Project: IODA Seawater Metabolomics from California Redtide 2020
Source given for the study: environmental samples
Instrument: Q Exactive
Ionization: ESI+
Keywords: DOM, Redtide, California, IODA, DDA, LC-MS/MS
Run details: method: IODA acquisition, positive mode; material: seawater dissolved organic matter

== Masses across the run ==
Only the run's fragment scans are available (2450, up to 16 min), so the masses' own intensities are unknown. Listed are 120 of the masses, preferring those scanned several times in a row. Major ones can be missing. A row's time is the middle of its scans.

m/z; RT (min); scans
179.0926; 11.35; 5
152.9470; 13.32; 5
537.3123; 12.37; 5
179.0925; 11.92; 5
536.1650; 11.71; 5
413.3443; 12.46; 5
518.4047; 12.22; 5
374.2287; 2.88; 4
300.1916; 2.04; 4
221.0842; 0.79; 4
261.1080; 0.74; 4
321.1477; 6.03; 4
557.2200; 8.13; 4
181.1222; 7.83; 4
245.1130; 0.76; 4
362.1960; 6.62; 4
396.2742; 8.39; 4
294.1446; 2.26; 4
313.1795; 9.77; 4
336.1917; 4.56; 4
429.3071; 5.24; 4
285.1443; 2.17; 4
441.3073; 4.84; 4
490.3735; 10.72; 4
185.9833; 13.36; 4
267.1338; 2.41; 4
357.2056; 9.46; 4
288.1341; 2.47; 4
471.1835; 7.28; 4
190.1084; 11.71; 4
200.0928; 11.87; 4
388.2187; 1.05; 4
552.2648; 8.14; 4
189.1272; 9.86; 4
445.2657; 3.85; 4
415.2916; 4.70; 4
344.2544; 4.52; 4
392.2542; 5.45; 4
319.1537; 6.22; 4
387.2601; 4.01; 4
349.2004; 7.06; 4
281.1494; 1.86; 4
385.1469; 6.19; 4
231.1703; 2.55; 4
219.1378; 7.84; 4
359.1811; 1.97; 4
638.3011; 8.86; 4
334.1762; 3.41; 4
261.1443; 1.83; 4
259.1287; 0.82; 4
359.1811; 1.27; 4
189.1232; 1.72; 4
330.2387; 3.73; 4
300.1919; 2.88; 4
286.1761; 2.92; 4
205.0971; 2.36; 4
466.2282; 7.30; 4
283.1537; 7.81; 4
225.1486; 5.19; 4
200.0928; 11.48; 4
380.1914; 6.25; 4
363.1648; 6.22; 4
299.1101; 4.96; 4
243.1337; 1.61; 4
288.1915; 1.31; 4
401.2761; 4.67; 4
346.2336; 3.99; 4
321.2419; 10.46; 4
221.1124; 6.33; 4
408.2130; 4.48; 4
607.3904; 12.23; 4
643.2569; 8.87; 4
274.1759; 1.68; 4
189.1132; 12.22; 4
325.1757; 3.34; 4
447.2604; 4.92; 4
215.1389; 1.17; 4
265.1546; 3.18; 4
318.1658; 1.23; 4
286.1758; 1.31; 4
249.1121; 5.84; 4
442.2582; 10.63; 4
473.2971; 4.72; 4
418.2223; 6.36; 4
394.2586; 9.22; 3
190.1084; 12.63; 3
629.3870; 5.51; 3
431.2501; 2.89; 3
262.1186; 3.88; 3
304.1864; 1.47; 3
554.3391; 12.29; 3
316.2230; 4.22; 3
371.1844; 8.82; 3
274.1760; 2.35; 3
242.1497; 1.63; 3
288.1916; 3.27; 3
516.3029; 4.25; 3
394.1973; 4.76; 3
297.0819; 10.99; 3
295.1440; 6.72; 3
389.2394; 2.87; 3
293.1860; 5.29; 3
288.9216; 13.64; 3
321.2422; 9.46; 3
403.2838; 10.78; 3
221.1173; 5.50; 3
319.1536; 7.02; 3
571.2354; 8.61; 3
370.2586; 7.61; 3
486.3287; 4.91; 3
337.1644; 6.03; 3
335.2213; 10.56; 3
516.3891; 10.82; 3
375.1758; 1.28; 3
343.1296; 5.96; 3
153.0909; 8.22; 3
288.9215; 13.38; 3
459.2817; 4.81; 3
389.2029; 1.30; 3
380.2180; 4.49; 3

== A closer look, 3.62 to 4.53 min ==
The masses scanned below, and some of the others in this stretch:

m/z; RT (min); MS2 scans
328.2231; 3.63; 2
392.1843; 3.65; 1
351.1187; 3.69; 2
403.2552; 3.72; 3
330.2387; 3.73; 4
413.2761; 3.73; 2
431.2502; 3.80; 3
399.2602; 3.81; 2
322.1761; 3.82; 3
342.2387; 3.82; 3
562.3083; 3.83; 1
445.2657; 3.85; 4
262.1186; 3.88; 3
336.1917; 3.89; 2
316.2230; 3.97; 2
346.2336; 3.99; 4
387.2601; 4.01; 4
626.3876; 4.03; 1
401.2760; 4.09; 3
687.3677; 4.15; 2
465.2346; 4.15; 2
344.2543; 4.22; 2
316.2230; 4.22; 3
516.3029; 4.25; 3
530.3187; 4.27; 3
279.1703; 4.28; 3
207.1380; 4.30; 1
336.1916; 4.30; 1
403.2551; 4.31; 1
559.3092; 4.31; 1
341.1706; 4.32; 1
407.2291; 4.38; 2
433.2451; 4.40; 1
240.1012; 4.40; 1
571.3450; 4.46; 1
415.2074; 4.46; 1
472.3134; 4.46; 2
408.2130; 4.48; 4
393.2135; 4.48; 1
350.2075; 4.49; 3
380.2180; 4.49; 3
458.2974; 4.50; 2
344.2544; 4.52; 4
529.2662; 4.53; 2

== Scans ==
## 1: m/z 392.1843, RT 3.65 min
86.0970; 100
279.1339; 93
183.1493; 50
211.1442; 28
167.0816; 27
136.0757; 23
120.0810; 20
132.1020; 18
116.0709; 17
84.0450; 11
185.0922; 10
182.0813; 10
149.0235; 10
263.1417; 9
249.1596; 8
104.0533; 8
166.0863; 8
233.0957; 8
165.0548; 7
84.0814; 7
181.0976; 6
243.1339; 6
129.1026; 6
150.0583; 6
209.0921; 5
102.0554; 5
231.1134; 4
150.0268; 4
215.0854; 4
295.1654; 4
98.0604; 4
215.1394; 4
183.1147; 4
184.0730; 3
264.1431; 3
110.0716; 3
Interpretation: Candidate ion formulas, none certain: C16H30N3O6S+ 0.54. Top candidate: [M+H]+ of C16H29N3O6S. Under C16H30N3O6S+: assigned product ions: 279.1339 C14H19N2O4+, 263.1417 C11H23N2O3S+, 249.1596 C14H21N2O2+, 243.1339 C11H19N2O4+, 233.0957 C9H17N2O3S+, 231.1134 C13H15N2O2+, 215.0854 C9H15N2O2S+, 211.1442 C11H19N2O2+, 209.0921 C10H13N2O3+, 185.0922 C8H13N2O3+, 183.1493 C10H19N2O+, 182.0813 C9H12NO3+, 181.0976 C9H13N2O2+, 167.0816 C8H11N2O2+, 166.0863 C9H12NO2+, 165.0548 C9H9O3+, 150.0583 C5H12NO2S+, 149.0235 C8H5O3+, 136.0757 C8H10NO+, 132.1020 C6H14NO2+, 129.1026 C6H13N2O+, 120.0810 C8H10N+, 116.0709 C5H10NO2+, 104.0533 C4H10NS+, 102.0554 C4H8NO2+, 86.0970 C5H12N+, 84.0814 C5H10N+, 84.0450 C4H6NO+.

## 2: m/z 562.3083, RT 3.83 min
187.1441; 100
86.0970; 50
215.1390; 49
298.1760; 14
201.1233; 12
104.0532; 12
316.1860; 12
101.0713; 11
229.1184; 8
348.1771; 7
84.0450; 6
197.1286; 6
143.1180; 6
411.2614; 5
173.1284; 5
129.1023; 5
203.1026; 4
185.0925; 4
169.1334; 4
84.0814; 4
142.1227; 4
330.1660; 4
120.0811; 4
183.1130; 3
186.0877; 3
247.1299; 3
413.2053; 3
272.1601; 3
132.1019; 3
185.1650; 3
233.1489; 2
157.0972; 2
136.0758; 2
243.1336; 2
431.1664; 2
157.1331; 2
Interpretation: By mass alone: 173.1284 C8H17N2O2+, 143.1180 C7H15N2O+, 101.0713 C4H9N2O+, 86.0970 C5H12N+, 84.0450 C4H6NO+. Candidate ion formulas, none certain: C24H44N5O10+ 0.11.

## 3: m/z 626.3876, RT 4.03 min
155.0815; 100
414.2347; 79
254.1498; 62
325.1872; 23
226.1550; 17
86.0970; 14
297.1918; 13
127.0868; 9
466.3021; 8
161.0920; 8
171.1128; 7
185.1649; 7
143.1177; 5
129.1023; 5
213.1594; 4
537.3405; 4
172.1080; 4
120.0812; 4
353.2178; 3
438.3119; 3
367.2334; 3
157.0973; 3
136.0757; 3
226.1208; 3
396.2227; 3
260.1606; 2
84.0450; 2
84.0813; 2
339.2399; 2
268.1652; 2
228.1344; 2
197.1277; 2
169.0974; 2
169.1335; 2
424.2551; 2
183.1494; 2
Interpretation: Best ion formula, uncertain: C29H52N7O8+. Estimated probability 0.65.
Peaks:
86.0970 = C5H12N+
127.0868 = C6H11N2O+
129.1023 = C6H13N2O+
143.1177 = C7H15N2O+
155.0815 = C7H11N2O2+
161.0920 = C6H13N2O3+
171.1128 = C8H15N2O2+
185.1649 = C10H21N2O+
213.1594 = C11H21N2O2+
226.1550 = C11H20N3O2+
254.1498 = C12H20N3O3+
414.2347 = C18H32N5O6+
466.3021 = C23H40N5O5+ (loss of C6H12N2O3)
537.3405 = C26H45N6O6+ (loss of C3H7NO2)

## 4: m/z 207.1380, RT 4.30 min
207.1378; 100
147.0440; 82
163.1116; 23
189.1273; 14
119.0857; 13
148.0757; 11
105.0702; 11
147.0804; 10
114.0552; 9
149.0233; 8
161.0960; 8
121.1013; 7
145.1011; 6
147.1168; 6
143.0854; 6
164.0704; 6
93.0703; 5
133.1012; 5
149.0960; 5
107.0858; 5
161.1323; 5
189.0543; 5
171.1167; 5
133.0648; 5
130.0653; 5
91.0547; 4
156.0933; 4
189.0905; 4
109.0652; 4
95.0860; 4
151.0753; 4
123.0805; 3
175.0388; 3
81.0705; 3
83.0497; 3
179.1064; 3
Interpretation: Composition C13H19O2+; not identified further.

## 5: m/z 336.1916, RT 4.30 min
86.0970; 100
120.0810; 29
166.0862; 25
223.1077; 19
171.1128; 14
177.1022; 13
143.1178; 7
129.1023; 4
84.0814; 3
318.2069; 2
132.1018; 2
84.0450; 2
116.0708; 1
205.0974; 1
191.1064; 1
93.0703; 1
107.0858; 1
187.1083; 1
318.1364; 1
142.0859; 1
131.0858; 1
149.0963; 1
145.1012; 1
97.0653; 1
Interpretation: Tentatively Ile-Gly-Phe, CCC(C)C(N)C(=O)NCC(=O)NC(Cc1ccccc1)C(=O)O or a related isomer (C17H25N3O4, [M+H]+). Estimated probability 0.60.
Peaks:
86.0970 = C5H12N+
120.0810 = C8H10N+
143.1178 = C7H15N2O+ (loss of C10H11NO3)
166.0862 = C9H12NO2+ (loss of C8H14N2O2)
171.1128 = C8H15N2O2+ (loss of C9H11NO2)
177.1022 = C10H13N2O+ (loss of C7H13NO3)
223.1077 = C11H15N2O3+ (loss of C6H11NO)

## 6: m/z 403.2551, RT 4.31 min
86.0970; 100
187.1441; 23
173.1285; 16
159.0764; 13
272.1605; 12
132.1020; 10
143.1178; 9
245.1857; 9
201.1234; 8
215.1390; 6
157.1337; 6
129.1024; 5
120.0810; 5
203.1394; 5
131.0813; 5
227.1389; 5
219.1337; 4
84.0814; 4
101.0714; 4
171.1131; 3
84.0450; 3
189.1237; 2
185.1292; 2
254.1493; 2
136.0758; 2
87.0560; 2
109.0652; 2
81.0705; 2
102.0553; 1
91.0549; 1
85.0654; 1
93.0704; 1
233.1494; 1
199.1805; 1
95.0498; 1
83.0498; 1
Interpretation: Best ion formula, uncertain: C18H35N4O6+. Estimated probability 0.60.
Peaks:
86.0970 = C5H12N+
120.0810 = C8H10N+
129.1024 = C6H13N2O+
132.1020 = C6H14NO2+
143.1178 = C7H15N2O+
157.1337 = C8H17N2O+
159.0764 = C6H11N2O3+
173.1285 = C8H17N2O2+
187.1441 = C9H19N2O2+
201.1234 = C9H17N2O3+
203.1394 = C9H19N2O3+
215.1390 = C10H19N2O3+ (loss of C8H16N2O3)
219.1337 = C9H19N2O4+ (loss of C9H16N2O2)
227.1389 = C11H19N2O3+ (loss of C7H16N2O3)
245.1857 = C12H25N2O3+ (loss of C6H10N2O3)
272.1605 = C12H22N3O4+ (loss of C6H13NO2)

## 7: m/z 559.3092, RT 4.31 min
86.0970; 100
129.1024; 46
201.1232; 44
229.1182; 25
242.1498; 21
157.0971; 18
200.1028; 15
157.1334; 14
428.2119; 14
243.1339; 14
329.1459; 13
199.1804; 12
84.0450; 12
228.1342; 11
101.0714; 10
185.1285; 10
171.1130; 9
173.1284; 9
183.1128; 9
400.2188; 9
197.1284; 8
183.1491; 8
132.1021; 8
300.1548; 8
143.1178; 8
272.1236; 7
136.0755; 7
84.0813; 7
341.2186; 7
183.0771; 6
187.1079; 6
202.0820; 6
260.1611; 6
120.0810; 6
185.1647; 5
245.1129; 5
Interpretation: By mass alone: 173.1284 C8H17N2O2+, 171.1130 C8H15N2O2+, 157.1334 C8H17N2O+, 157.0971 C7H13N2O2+, 143.1178 C7H15N2O+, 136.0755 C8H10NO+, 132.1021 C6H14NO2+, 129.1024 C6H13N2O+, 120.0810 C8H10N+, 101.0714 C4H9N2O+, 86.0970 C5H12N+, 84.0813 C5H10N+, 84.0450 C4H6NO+. Candidate ion formulas, none certain: C24H43N6O9+ 0.16.

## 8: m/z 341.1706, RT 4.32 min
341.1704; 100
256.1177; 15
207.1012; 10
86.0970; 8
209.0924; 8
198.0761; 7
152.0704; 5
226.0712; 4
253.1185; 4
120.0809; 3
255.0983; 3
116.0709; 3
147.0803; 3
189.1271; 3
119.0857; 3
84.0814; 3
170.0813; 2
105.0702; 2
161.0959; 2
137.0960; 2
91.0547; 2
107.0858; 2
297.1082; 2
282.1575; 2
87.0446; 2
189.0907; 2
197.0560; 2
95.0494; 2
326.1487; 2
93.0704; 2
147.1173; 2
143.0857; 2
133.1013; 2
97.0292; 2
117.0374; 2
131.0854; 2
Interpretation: Likely formula C16H24N2O6 ([M+H]+, ion C16H25N2O6+). Estimated probability 0.78.
Peaks:
84.0814 = C5H10N+
86.0970 = C5H12N+
87.0446 = C4H7O2+
91.0547 = C7H7+
93.0704 = C7H9+
95.0494 = C6H7O+
97.0292 = C5H5O2+
105.0702 = C8H9+
107.0858 = C8H11+
116.0709 = C5H10NO2+
119.0857 = C9H11+
120.0809 = C8H10N+
137.0960 = C9H13O+
143.0857 = C11H11+ (loss of C5H14N2O6)
147.0803 = C10H11O+ (loss of C6H14N2O5)
147.1173 = C11H15+ (loss of C5H10N2O6)
152.0704 = C8H10NO2+ (loss of C8H15NO4)
161.0959 = C11H13O+ (loss of C5H12N2O5)
170.0813 = C8H12NO3+ (loss of C8H13NO3)
189.0907 = C12H13O2+ (loss of C4H12N2O4)
189.1271 = C13H17O+ (loss of C3H8N2O5)
197.0560 = C8H9N2O4+ (loss of C8H16O2)
198.0761 = C9H12NO4+ (loss of C7H13NO2)
207.1012 = C12H15O3+ (loss of C4H10N2O3)
209.0924 = C10H13N2O3+ (loss of C6H12O3)
226.0712 = C10H12NO5+ (loss of C6H13NO)
253.1185 = C12H17N2O4+ (loss of C4H8O2)
255.0983 = C11H15N2O5+ (loss of C5H10O)
256.1177 = C12H18NO5+ (loss of C4H7NO)
282.1575 = C14H22N2O4+•
297.1082 = C13H17N2O6+ (loss of C3H8)
326.1487 = C15H22N2O6+•
341.1704 = C16H25N2O6+ (precursor)
Ranked candidates for C16H24N2O6 [M+H]+:
Miridesap, O=C(O)C1CCCN1C(=O)CCCCC(=O)N1CCCC1C(=O)O 0.17
not listed 0.83

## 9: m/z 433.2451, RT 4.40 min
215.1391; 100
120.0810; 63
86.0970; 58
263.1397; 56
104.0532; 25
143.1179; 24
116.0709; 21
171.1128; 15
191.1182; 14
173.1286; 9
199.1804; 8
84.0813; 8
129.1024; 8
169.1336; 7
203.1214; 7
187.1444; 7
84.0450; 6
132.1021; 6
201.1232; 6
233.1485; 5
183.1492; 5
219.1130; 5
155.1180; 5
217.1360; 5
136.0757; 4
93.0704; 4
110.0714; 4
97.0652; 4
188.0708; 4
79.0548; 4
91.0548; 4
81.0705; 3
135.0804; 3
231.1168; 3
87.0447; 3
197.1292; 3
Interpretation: By mass alone: 173.1286 C8H17N2O2+, 171.1128 C8H15N2O2+, 169.1336 C9H17N2O+, 143.1179 C7H15N2O+, 132.1021 C6H14NO2+, 129.1024 C6H13N2O+, 120.0810 C8H10N+, 116.0709 C5H10NO2+, 86.0970 C5H12N+, 84.0813 C5H10N+, 84.0450 C4H6NO+.

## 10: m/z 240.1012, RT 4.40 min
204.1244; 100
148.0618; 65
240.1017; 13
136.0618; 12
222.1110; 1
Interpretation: Best ion formula, uncertain: C10H15ClN5+. Estimated probability 0.69.
Peaks:
136.0618 = C5H6N5+ (loss of C5H9Cl)
148.0618 = C6H6N5+ (loss of C4H9Cl)
204.1244 = C10H14N5+ (loss of HCl)
240.1017 = C10H15ClN5+ (precursor)

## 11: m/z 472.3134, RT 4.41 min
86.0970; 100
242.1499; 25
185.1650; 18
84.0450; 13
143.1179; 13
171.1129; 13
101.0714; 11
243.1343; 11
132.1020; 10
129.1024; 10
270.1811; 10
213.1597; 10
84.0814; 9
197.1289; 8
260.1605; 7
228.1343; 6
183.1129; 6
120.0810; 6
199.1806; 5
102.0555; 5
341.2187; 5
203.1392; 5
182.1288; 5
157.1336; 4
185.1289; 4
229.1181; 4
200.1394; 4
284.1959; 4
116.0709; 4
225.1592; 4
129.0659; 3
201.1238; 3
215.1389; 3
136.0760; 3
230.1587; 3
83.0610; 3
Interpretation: Likely formula C22H41N5O6 ([M+H]+, ion C22H42N5O6+). Estimated probability 0.81.
Peaks:
84.0450 = C4H6NO+
84.0814 = C5H10N+
86.0970 = C5H12N+
101.0714 = C4H9N2O+
102.0555 = C4H8NO2+
120.0810 = C8H10N+
129.1024 = C6H13N2O+
132.1020 = C6H14NO2+
143.1179 = C7H15N2O+
157.1336 = C8H17N2O+
171.1129 = C8H15N2O2+
182.1288 = C9H16N3O+
183.1129 = C9H15N2O2+
185.1650 = C10H21N2O+
197.1289 = C10H17N2O2+
199.1806 = C11H23N2O+
203.1392 = C9H19N2O3+
213.1597 = C11H21N2O2+
228.1343 = C10H18N3O3+
242.1499 = C11H20N3O3+
243.1343 = C11H19N2O4+
260.1605 = C11H22N3O4+
270.1811 = C13H24N3O3+
341.2187 = C16H29N4O4+ (loss of C6H13NO2)

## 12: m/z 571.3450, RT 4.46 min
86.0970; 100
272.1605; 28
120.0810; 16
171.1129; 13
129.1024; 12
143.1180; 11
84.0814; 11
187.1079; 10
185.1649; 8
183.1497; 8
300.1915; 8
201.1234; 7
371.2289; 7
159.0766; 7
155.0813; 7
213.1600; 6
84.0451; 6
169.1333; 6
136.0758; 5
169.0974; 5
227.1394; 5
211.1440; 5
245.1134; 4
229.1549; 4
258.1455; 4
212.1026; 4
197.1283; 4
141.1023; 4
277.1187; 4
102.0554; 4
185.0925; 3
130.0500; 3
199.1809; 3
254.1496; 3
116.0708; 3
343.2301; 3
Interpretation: Best ion formula, uncertain: C26H47N6O8+. Another ion of the same compound would help confirm this. Estimated probability 0.65.
Peaks:
84.0451 = C4H6NO+
84.0814 = C5H10N+
86.0970 = C5H12N+
120.0810 = C8H10N+
129.1024 = C6H13N2O+
136.0758 = C8H10NO+
143.1180 = C7H15N2O+
155.0813 = C7H11N2O2+
159.0766 = C6H11N2O3+
169.0974 = C8H13N2O2+
169.1333 = C9H17N2O+
171.1129 = C8H15N2O2+
183.1497 = C10H19N2O+
185.1649 = C10H21N2O+
187.1079 = C8H15N2O3+
197.1283 = C10H17N2O2+
201.1234 = C9H17N2O3+
211.1440 = C11H19N2O2+
212.1026 = C9H14N3O3+
213.1600 = C11H21N2O2+
227.1394 = C11H19N2O3+
229.1549 = C11H21N2O3+
245.1134 = C10H17N2O5+
258.1455 = C11H20N3O4+
272.1605 = C12H22N3O4+
300.1915 = C14H26N3O4+
371.2289 = C17H31N4O5+

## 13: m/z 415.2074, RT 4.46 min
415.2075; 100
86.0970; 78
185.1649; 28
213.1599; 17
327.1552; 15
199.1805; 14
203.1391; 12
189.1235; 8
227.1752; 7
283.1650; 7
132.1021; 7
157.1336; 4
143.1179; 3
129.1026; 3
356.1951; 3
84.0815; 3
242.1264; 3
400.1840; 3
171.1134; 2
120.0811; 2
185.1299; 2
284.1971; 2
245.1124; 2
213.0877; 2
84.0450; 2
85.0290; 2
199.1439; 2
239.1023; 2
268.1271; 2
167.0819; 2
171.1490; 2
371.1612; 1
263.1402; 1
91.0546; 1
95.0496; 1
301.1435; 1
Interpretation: Candidate ion formulas, none certain: C19H31N2O8+ 0.62. Under C19H31N2O8+: peaks explained: 327.1552 C15H23N2O6+, 283.1650 C14H23N2O4+, 227.1752 C12H23N2O2+, 213.1599 C11H21N2O2+, 203.1391 C9H19N2O3+, 199.1805 C11H23N2O+, 189.1235 C8H17N2O3+, 185.1649 C10H21N2O+, 157.1336 C8H17N2O+, 143.1179 C7H15N2O+, 132.1021 C6H14NO2+, 86.0970 C5H12N+.

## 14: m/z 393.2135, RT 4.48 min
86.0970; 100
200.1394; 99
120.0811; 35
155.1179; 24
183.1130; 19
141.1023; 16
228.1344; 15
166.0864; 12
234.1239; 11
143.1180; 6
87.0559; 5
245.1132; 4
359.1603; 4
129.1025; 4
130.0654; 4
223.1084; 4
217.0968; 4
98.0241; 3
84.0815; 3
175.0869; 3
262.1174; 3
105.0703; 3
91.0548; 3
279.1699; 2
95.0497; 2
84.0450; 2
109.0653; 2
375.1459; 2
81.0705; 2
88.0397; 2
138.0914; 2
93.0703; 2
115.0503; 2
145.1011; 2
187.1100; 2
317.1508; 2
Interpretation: Tentatively Asn-Ile-Phe, CCC(C)C(NC(=O)C(N)CC(N)=O)C(=O)NC(Cc1ccccc1)C(=O)O or a related isomer (C19H28N4O5, [M+H]+). Estimated probability 0.52. Class: Polypeptides.
Peaks:
86.0970 = C5H12N+
87.0559 = C3H7N2O+
120.0811 = C8H10N+
129.1025 = C6H13N2O+
141.1023 = C7H13N2O+
143.1180 = C7H15N2O+
155.1179 = C8H15N2O+
166.0864 = C9H12NO2+
183.1130 = C9H15N2O2+
200.1394 = C9H18N3O2+ (loss of C10H11NO3)
228.1344 = C10H18N3O3+ (loss of C9H11NO2)
234.1239 = C12H16N3O2+ (loss of C7H13NO3)
245.1132 = C10H17N2O5+ (loss of C9H12N2)
Ranked candidates for C19H28N4O5 [M+H]+:
Asn-Ile-Phe, CCC(C)C(NC(=O)C(N)CC(N)=O)C(=O)NC(Cc1ccccc1)C(=O)O 0.10
Asn-Leu-Phe, CC(C)CC(NC(=O)C(N)CC(N)=O)C(=O)NC(Cc1ccccc1)C(=O)O 0.08
not listed 0.82

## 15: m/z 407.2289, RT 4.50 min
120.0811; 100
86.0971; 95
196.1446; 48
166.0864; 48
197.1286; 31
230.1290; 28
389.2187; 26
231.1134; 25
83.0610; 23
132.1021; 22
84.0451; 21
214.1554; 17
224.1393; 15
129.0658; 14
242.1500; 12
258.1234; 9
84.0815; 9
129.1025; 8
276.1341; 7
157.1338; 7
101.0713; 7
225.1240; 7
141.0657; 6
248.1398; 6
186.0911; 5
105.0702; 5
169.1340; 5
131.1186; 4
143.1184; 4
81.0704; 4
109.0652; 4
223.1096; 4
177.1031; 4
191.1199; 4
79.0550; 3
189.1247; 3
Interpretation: Tentatively Gln-Leu-Phe, CC(C)CC(NC(=O)C(N)CCC(N)=O)C(=O)NC(Cc1ccccc1)C(=O)O or a related isomer (C20H30N4O5, [M+H]+). Estimated probability 0.52. Class: Polypeptides.
Peaks:
83.0610 = C4H7N2+
84.0451 = C4H6NO+
84.0815 = C5H10N+
86.0971 = C5H12N+
101.0713 = C4H9N2O+
105.0702 = C8H9+
120.0811 = C8H10N+
129.0658 = C5H9N2O2+
129.1025 = C6H13N2O+
131.1186 = C6H15N2O+
132.1021 = C6H14NO2+
141.0657 = C6H9N2O2+
143.1184 = C7H15N2O+
157.1338 = C8H17N2O+
166.0864 = C9H12NO2+
169.1340 = C9H17N2O+
186.0911 = C12H12NO+
196.1446 = C10H18N3O+
197.1286 = C10H17N2O2+
214.1554 = C10H20N3O2+ (loss of C10H11NO3)
224.1393 = C11H18N3O2+ (loss of C9H13NO3)
225.1240 = C11H17N2O3+ (loss of C9H14N2O2)
230.1290 = C13H16N3O+ (loss of C7H15NO4)
231.1134 = C13H15N2O2+ (loss of C7H16N2O3)
242.1500 = C11H20N3O3+ (loss of C9H11NO2)
248.1398 = C13H18N3O2+ (loss of C7H13NO3)
258.1234 = C14H16N3O2+ (loss of C6H15NO3)
276.1341 = C14H18N3O3+ (loss of C6H13NO2)
389.2187 = C20H29N4O4+ (loss of H2O)
Ranked candidates for C20H30N4O5 [M+H]+:
Gln-Leu-Phe, CC(C)CC(NC(=O)C(N)CCC(N)=O)C(=O)NC(Cc1ccccc1)C(=O)O 0.43
Gln-Ile-Phe, CCC(C)C(NC(=O)C(N)CCC(N)=O)C(=O)NC(Cc1ccccc1)C(=O)O 0.12
not listed 0.45

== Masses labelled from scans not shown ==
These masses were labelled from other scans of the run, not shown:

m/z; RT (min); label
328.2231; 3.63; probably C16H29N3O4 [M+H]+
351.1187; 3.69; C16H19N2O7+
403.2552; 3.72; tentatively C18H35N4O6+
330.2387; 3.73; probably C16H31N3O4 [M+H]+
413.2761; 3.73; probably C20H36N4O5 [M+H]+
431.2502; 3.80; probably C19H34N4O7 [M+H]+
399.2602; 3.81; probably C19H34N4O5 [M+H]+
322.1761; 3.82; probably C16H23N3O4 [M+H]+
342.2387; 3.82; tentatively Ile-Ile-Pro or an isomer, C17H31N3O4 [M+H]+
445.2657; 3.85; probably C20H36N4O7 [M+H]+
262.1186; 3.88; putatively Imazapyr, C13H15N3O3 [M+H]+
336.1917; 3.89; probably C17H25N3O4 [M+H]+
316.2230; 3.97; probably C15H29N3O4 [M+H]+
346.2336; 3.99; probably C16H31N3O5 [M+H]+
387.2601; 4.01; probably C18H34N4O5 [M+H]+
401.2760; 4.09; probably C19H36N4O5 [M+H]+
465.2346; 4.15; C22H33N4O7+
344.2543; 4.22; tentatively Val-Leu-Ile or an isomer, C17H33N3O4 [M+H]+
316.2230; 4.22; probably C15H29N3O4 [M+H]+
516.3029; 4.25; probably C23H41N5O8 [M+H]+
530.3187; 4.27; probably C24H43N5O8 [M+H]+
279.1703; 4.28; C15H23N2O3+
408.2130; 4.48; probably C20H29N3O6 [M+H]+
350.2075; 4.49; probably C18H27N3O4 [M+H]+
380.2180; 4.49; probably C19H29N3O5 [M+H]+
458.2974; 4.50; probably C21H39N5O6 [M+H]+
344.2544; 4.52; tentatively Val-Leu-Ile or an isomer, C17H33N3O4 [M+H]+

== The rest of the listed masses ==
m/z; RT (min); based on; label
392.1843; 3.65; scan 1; unknown
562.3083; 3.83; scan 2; unknown
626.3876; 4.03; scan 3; tentatively C29H52N7O8+
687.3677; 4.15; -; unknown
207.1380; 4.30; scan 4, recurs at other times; probably C13H19O2+ (perhaps background, or a peak's tail)
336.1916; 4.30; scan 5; tentatively Ile-Gly-Phe or an isomer, C17H25N3O4 [M+H]+
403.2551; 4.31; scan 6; tentatively C18H35N4O6+
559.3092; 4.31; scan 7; unknown
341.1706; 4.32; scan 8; probably C16H24N2O6 [M+H]+
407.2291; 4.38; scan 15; tentatively Gln-Leu-Phe or an isomer, C20H30N4O5 [M+H]+
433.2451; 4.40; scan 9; unknown
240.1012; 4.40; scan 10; tentatively C10H15ClN5+
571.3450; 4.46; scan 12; tentatively C26H47N6O8+
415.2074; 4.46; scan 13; unknown
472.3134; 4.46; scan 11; probably C22H41N5O6 [M+H]+
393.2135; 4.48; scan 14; tentatively Asn-Ile-Phe or an isomer, C19H28N4O5 [M+H]+
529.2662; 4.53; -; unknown